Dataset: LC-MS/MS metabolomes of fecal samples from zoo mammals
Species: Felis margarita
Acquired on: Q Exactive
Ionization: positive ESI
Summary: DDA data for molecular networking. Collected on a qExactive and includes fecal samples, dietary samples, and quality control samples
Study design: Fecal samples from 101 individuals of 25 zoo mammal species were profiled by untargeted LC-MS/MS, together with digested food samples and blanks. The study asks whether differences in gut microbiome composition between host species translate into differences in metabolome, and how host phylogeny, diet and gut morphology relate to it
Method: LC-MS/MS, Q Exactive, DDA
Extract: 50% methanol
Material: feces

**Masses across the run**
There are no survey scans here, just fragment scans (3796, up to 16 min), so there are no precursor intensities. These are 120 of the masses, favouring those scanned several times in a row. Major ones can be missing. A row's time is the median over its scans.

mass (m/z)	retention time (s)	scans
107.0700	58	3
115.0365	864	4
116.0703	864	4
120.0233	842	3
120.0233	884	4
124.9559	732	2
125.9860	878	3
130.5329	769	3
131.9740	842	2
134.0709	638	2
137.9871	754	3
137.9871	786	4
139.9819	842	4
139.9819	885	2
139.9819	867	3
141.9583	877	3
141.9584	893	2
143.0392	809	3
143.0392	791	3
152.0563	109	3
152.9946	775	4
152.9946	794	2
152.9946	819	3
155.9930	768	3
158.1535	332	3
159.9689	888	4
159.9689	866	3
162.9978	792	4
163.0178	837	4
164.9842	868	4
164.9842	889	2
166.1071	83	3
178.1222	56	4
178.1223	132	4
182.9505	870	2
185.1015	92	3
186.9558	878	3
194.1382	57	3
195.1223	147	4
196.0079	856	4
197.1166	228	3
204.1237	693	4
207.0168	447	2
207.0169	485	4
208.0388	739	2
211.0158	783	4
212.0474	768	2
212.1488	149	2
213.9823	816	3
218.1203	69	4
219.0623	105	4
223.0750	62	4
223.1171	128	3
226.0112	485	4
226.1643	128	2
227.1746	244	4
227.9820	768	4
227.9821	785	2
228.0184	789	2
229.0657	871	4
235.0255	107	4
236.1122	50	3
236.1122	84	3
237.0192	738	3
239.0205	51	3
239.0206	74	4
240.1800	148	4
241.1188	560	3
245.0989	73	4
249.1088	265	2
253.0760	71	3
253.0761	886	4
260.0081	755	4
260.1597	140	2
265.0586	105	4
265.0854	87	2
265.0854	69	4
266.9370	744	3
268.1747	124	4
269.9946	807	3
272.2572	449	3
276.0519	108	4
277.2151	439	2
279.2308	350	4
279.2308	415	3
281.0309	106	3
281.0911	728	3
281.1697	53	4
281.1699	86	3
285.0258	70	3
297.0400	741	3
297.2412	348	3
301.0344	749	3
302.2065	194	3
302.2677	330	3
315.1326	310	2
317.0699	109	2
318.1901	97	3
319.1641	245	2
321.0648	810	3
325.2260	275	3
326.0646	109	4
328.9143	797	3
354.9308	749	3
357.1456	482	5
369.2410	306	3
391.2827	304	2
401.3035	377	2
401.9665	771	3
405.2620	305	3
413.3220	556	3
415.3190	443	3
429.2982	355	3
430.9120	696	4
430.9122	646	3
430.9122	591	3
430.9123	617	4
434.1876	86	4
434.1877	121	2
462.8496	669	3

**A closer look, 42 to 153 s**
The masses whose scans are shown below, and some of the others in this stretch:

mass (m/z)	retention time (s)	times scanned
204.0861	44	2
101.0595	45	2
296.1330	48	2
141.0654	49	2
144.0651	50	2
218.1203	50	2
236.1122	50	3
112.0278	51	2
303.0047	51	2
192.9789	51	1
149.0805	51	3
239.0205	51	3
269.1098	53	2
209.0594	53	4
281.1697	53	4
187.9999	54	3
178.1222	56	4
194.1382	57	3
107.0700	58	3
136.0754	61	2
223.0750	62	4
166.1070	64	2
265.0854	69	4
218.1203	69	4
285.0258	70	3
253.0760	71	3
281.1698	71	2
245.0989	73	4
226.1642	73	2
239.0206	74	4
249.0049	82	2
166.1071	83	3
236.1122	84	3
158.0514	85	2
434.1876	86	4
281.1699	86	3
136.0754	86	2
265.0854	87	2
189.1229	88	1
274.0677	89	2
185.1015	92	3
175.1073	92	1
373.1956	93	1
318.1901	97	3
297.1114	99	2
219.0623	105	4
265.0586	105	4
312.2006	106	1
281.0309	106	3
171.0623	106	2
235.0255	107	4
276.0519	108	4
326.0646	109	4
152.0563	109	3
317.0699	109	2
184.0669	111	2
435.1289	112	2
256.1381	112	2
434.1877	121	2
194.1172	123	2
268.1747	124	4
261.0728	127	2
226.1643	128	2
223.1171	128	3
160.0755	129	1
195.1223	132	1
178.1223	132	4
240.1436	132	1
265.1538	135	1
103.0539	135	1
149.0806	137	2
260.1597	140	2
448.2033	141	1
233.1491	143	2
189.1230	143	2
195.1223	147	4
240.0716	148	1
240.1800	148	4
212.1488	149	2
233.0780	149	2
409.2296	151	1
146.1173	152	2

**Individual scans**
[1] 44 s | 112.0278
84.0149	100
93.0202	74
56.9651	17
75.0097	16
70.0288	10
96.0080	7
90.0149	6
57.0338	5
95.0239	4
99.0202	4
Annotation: Low-mass fragments fit 96.0080 C4H2NO2+, 70.0288 C3H4NO+.

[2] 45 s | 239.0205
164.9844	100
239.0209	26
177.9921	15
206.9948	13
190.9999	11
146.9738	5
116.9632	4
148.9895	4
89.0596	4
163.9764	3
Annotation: Probably not a sample metabolite as such: iron adduct ion, FeC6H15O6+.

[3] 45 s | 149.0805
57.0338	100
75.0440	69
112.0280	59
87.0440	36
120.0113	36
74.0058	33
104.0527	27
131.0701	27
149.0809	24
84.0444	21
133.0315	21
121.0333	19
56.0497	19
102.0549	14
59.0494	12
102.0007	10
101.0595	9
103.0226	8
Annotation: Composition C6H13O4+; not identified further.

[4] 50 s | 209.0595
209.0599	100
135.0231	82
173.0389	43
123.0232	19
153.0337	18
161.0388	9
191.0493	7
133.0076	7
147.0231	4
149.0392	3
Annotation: Probably not a sample metabolite as such: calcium adduct ion, CaC8H13N2O2+. A better scan would help confirm this.

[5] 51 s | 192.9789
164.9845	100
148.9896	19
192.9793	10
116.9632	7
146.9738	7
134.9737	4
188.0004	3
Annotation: Likely inorganic or metal-containing ion.

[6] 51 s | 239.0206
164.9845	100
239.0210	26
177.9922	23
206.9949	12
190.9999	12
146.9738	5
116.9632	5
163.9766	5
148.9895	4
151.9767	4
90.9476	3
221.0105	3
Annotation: Probably not a sample metabolite as such: iron adduct ion, FeC6H15O6+.

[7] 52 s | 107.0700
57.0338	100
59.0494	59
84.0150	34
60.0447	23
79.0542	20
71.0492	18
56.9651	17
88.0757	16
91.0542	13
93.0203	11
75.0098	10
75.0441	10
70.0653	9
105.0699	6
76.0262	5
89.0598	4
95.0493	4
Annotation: Likely formula C4H10O3 ([M+H]+, ion C4H11O3+). Class: Organooxygen compounds.
Peak assignments:
89.0598 C4H9O2+ loss of H2O
75.0441 C3H7O2+ loss of CH4O
71.0492 C4H7O+ loss of 2 H2O
59.0494 C3H7O+ loss of CH4O2
57.0338 C3H5O+
Structure candidates for C4H10O3 [M+H]+, most likely first:
1-Deoxy-threitol, CC(O)C(O)CO, p=0.44
1,2,4-Butanetriol, OCCC(O)CO, p=0.07
2-(hydroxymethyl)propane-1,3-diol, OCC(CO)CO, p=0.03
other, p=0.46

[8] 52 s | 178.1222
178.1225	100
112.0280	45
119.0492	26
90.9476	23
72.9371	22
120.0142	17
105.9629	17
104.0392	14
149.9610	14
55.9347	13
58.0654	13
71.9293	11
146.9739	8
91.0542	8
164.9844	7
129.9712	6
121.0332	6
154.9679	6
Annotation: Tentative composition C11H16NO+. Some main peaks are unassigned, so the spectrum may be mixed.

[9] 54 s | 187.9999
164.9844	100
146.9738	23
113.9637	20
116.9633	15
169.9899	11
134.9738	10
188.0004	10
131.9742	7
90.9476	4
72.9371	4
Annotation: Likely inorganic or metal-containing ion.

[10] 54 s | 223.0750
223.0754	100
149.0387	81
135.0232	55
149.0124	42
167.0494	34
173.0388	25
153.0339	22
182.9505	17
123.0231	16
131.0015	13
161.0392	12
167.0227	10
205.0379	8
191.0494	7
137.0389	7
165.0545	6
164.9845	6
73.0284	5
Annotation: Tentative composition C10H16NaO2S+. This ion alone may not settle the call.
Peak assignments:
223.0754 precursor
191.0494 C9H12NaOS+ loss of CH4O
167.0494 C7H12NaOS+ loss of C3H4O
161.0392 C8H10NaS+ loss of C2H6O2
153.0339 C6H10NaOS+ loss of C4H6O
149.0387 C7H10NaS+ loss of C3H6O2
137.0389 C6H10NaS+ loss of C4H6O2
135.0232 C6H8NaS+ loss of C4H8O2
123.0231 C5H8NaS+
73.0284 C3H5O2+

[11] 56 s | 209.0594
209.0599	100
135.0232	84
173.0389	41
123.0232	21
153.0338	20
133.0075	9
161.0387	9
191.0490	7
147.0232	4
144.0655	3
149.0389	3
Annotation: Probably not a sample metabolite as such: calcium adduct ion, CaC8H13N2O2+. A better scan would help confirm this.

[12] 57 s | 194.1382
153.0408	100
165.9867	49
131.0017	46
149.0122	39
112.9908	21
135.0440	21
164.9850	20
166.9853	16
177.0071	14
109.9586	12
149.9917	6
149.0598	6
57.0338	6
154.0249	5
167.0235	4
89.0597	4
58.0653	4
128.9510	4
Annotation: Tentative composition C8H20NO4+. A better scan would help confirm this. Some main peaks are unassigned, so the spectrum may be mixed.

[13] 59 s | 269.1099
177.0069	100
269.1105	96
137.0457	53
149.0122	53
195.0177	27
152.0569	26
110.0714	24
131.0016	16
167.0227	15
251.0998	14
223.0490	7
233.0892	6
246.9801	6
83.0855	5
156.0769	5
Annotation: Composition C10H18N2NaO5+; not identified further. This ion alone may not settle the call.

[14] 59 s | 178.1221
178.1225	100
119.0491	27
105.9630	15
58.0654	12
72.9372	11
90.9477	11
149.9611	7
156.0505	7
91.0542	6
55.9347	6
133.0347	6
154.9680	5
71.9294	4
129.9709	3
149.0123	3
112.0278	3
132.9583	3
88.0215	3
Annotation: Likely formula C11H15NO ([M+H]+, ion C11H16NO+).

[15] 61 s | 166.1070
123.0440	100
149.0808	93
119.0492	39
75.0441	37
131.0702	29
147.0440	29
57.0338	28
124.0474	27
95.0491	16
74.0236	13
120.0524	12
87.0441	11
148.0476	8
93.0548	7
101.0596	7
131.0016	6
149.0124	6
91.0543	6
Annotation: Likely formula C6H12O4 ([M+NH4]+, ion C6H16NO4+).
Peak assignments:
149.0808 C6H13O4+ loss of NH3
131.0702 C6H11O3+ loss of H2O + NH3
101.0596 C5H9O2+
95.0491 C6H7O+
93.0548 C3H9O3+ loss of C3H7NO
87.0441 C4H7O2+
75.0441 C3H7O2+ loss of C3H9NO2
57.0338 C3H5O+
Structure candidates for C6H12O4 [M+NH4]+, most likely first:
2-(2-hydroxyethyl)-1,3-dioxan-5-ol, OCCC1OCC(O)CO1, p=0.05
3-(oxiran-2-ylmethoxy)propane-1,2-diol, OCC(O)COCC1CO1, p=0.04
[5-(hydroxymethyl)-1,4-dioxan-2-yl]methanol, OCC1COC(CO)CO1, p=0.03
other, p=0.88

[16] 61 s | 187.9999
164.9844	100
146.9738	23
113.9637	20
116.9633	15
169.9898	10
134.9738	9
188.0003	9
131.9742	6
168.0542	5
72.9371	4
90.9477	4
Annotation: Likely inorganic or metal-containing ion.

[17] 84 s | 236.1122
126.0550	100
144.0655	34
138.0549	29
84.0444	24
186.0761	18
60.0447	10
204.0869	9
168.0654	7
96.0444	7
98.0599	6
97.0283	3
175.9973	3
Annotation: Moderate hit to Methyl 2-acetamido-2-deoxy-beta-D-glucopyranoside, C1(CO)OC(OC)C(NC(C)=O)C(O)C1O; C9H17NO6 as [M+H]+. The formula is firmer than the structure. Class: Organic oxygen compounds > Organooxygen compounds.
Peak assignments:
204.0869 C8H14NO5+ loss of CH4O
186.0761 C8H12NO4+
168.0654 C8H10NO3+
144.0655 C6H10NO3+ loss of C3H8O3
138.0549 C7H8NO2+
126.0550 C6H8NO2+
96.0444 C5H6NO+
84.0444 C4H6NO+

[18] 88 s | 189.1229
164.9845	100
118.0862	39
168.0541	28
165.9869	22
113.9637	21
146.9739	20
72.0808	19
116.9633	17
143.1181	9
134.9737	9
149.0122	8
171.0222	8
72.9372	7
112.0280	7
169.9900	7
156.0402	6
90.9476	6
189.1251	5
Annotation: Likely formula C8H16N2O3 ([M+H]+, ion C8H17N2O3+). Some main peaks are unassigned, so the spectrum may be mixed.

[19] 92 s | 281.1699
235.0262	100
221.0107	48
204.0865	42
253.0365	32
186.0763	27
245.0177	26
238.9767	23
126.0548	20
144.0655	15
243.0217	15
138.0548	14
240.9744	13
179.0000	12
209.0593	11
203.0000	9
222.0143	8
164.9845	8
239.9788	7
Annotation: Likely formula C11H21NO6 ([M+NH4]+, ion C11H25N2O6+). Some main peaks are unassigned, so the spectrum may be mixed.

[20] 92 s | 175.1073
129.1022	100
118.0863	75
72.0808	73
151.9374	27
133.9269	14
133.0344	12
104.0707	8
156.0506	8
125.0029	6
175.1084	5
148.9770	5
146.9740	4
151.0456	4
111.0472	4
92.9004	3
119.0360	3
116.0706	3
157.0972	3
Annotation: [M+H]+ of C7H14N2O3; probably Gly-Val, CC(C)C(NC(=O)CN)C(=O)O or a near isomer. Class: Carboxylic acids and derivatives.
Peak assignments:
175.1084 precursor
129.1022 C6H13N2O+ loss of CH2O2
118.0863 C5H12NO2+ loss of C2H3NO
104.0707 C4H10NO2+ loss of C3H5NO
72.0808 C4H10N+

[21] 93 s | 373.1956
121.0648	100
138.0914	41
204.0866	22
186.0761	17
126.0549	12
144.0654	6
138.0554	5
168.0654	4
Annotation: Candidate ion formulas, none certain: C17H29N2O7+ 0.88. The first would be C17H28N2O7 as [M+H]+. Assuming C17H29N2O7+: assigned product ions: 204.0866 C8H14NO5+, 186.0761 C8H12NO4+, 144.0654 C6H10NO3+, 138.0914 C8H12NO+, 138.0554 C7H8NO2+, 126.0549 C6H8NO2+, 121.0648 C8H9O+.

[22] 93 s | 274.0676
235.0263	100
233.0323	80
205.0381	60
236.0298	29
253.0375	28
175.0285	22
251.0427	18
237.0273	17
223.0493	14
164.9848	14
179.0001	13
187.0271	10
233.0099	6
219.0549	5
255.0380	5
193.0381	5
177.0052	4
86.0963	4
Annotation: Comes out with scan 17, and together they fit one molecule, C9H17NO6, as [M+H]+ there and [M+K]+ here. So this ion is probably C9H17KNO6+.

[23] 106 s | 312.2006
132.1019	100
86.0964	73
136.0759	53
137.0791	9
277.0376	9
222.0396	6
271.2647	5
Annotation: Low-mass fragments fit 136.0759 C8H10NO+, 132.1019 C6H14NO2+, 86.0964 C5H12N+. Possible markers: 136.0759 (tyrosine immonium), 86.0964 (leucine or isoleucine immonium). Candidate ion formulas, none certain: C13H30NO7+ 0.51.

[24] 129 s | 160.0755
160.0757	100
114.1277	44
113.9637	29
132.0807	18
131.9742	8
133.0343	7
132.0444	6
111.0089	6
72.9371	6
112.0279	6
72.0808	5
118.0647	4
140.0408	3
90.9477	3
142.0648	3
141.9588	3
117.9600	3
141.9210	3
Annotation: Composition C10H10NO+; not identified further. A better scan would help confirm this.

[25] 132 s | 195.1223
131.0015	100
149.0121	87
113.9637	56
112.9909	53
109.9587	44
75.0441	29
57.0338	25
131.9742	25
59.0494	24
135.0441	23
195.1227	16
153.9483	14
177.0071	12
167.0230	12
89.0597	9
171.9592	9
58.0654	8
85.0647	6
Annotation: Tentative composition C8H19O5+. Some main peaks are unassigned, so the spectrum may be mixed.

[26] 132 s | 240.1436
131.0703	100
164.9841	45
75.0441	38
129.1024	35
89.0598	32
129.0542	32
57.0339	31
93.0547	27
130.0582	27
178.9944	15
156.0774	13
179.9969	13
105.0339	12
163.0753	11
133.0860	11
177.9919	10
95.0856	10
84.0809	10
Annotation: Likely formula C9H18O6 ([M+NH4]+, ion C9H22NO6+).
Peak assignments:
133.0860 C6H13O3+
131.0703 C6H11O3+
129.0542 C6H9O3+
105.0339 C7H5O+
95.0856 C7H11+
93.0547 C3H9O3+
89.0598 C4H9O2+
75.0441 C3H7O2+
57.0339 C3H5O+

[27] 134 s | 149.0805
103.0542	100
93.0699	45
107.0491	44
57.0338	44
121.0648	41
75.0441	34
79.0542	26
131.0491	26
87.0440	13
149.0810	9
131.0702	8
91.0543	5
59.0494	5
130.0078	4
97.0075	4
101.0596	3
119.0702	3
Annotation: Tentative composition C6H13O4+. Some main peaks are unassigned, so the spectrum may be mixed.

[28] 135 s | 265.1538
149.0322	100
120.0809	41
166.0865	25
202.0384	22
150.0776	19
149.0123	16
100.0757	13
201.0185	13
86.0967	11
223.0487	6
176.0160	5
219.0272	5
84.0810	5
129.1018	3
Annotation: Likely formula C14H20N2O3 ([M+H]+, ion C14H21N2O3+).

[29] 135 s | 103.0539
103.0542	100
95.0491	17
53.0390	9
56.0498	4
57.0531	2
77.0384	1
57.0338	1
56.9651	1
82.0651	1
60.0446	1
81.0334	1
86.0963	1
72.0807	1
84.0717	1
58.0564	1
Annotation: Composition C8H7+; not identified further. A better scan would help confirm this.

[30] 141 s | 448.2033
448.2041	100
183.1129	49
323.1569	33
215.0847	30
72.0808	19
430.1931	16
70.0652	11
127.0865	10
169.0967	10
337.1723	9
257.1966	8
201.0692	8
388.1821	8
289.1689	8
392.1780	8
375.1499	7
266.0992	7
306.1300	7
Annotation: Precursor loses H2O to 430.1931. Low-mass fragments fit 127.0865 C6H11N2O+, 72.0808 C4H10N+, 70.0652 C4H8N+. Possible markers: 70.0652 (proline immonium). Candidate ion formulas, none certain: C18H34N5O4S2+ 0.19.

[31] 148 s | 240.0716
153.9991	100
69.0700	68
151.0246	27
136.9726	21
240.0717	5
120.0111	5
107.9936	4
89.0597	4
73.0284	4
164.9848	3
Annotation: Candidate ion formulas, none certain: C8H18NO3S2+ 0.21.

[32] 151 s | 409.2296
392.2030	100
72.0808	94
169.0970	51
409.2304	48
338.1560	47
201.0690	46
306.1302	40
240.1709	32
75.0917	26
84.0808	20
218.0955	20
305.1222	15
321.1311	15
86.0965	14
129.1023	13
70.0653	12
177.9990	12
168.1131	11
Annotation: Low-mass fragments fit 169.0970 C8H13N2O2+, 168.1131 C8H14N3O+, 129.1023 C6H13N2O+, 86.0965 C5H12N+, 84.0808 C5H10N+, 75.0917 C3H11N2+, 72.0808 C4H10N+, 70.0653 C4H8N+. Possible markers: 84.0808 (lysine or pipecolate immonium).

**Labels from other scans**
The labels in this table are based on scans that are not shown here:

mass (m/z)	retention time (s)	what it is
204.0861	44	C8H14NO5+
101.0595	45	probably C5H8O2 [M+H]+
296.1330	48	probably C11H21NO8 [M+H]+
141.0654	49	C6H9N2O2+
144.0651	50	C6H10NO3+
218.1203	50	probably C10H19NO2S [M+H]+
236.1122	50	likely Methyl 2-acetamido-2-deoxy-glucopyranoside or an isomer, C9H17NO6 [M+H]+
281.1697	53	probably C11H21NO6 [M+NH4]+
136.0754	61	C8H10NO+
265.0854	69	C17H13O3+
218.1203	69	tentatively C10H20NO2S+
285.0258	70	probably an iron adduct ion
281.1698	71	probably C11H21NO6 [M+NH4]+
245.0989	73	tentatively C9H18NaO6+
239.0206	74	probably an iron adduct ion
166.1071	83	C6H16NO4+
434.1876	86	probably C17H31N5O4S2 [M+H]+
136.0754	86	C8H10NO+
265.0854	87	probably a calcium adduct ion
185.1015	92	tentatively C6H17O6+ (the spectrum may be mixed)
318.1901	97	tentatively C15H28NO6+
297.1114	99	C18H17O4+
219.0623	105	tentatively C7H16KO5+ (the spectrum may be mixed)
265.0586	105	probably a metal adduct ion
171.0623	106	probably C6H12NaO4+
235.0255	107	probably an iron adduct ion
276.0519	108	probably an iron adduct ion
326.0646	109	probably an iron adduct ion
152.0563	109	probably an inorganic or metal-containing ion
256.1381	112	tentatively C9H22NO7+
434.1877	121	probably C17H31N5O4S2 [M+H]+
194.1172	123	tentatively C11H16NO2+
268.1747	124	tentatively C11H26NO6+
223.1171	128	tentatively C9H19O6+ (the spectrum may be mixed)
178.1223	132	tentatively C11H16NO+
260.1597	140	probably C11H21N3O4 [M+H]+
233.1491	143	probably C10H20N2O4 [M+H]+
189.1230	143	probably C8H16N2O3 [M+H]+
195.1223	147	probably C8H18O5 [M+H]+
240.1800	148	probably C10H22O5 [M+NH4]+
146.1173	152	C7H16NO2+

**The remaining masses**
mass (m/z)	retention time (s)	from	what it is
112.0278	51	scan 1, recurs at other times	unknown (perhaps background, or a peak's tail)
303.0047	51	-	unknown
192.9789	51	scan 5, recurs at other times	probably an inorganic or metal-containing ion (perhaps background, or a peak's tail)
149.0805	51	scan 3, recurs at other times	probably C6H13O4+ (perhaps background, or a peak's tail)
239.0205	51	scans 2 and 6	probably an iron adduct ion
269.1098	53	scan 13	probably C10H18N2NaO5+
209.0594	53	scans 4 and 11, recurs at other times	probably a calcium adduct ion (perhaps background, or a peak's tail)
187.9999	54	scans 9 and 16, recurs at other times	probably an inorganic or metal-containing ion (perhaps background, or a peak's tail)
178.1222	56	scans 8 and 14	probably C11H15NO [M+H]+
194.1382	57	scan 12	tentatively C8H20NO4+ (the spectrum may be mixed)
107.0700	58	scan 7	probably C4H10O3 [M+H]+
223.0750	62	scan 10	tentatively C10H16NaO2S+
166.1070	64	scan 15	probably C6H12O4 [M+NH4]+
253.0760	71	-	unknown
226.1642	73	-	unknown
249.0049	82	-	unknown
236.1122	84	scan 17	tentatively Methyl 2-acetamido-2-deoxy-beta-D-glucopyranoside or an isomer, C9H17NO6 [M+H]+
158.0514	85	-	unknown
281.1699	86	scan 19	probably C11H21NO6 [M+NH4]+ (the spectrum may be mixed)
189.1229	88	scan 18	probably C8H16N2O3 [M+H]+ (the spectrum may be mixed)
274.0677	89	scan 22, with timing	probably [M+K]+ of the molecule that gives 236.1122 (C9H17NO6)
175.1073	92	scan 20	likely Gly-Val or an isomer, C7H14N2O3 [M+H]+
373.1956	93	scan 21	unknown
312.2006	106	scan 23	unknown
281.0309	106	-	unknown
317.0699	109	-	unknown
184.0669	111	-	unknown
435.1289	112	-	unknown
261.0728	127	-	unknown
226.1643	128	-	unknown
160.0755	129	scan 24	probably C10H10NO+
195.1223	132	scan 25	tentatively C8H19O5+ (the spectrum may be mixed)
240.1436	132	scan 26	probably C9H18O6 [M+NH4]+
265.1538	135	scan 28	probably C14H20N2O3 [M+H]+
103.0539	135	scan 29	probably C8H7+
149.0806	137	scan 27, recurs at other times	tentatively C6H13O4+ (the spectrum may be mixed) (perhaps background, or a peak's tail)
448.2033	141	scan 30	unknown
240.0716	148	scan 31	unknown
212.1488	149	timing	probably [M+NH4]+ of the molecule that gives 195.1223 (C8H18O5)
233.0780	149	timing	probably [M+K]+ of the molecule that gives 195.1223 (C8H18O5)
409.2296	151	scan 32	unknown

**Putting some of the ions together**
- At 84 s, 2 masses probably come from one molecule, tentatively Methyl 2-acetamido-2-deoxy-beta-D-glucopyranoside or an isomer (C9H17NO6): 236.1122 [M+H]+ and 274.0677 [M+K]+.
- At 147 s, 3 masses probably come from one molecule, C8H18O5: 195.1223 [M+H]+, 212.1488 [M+NH4]+ and 233.0780 [M+K]+.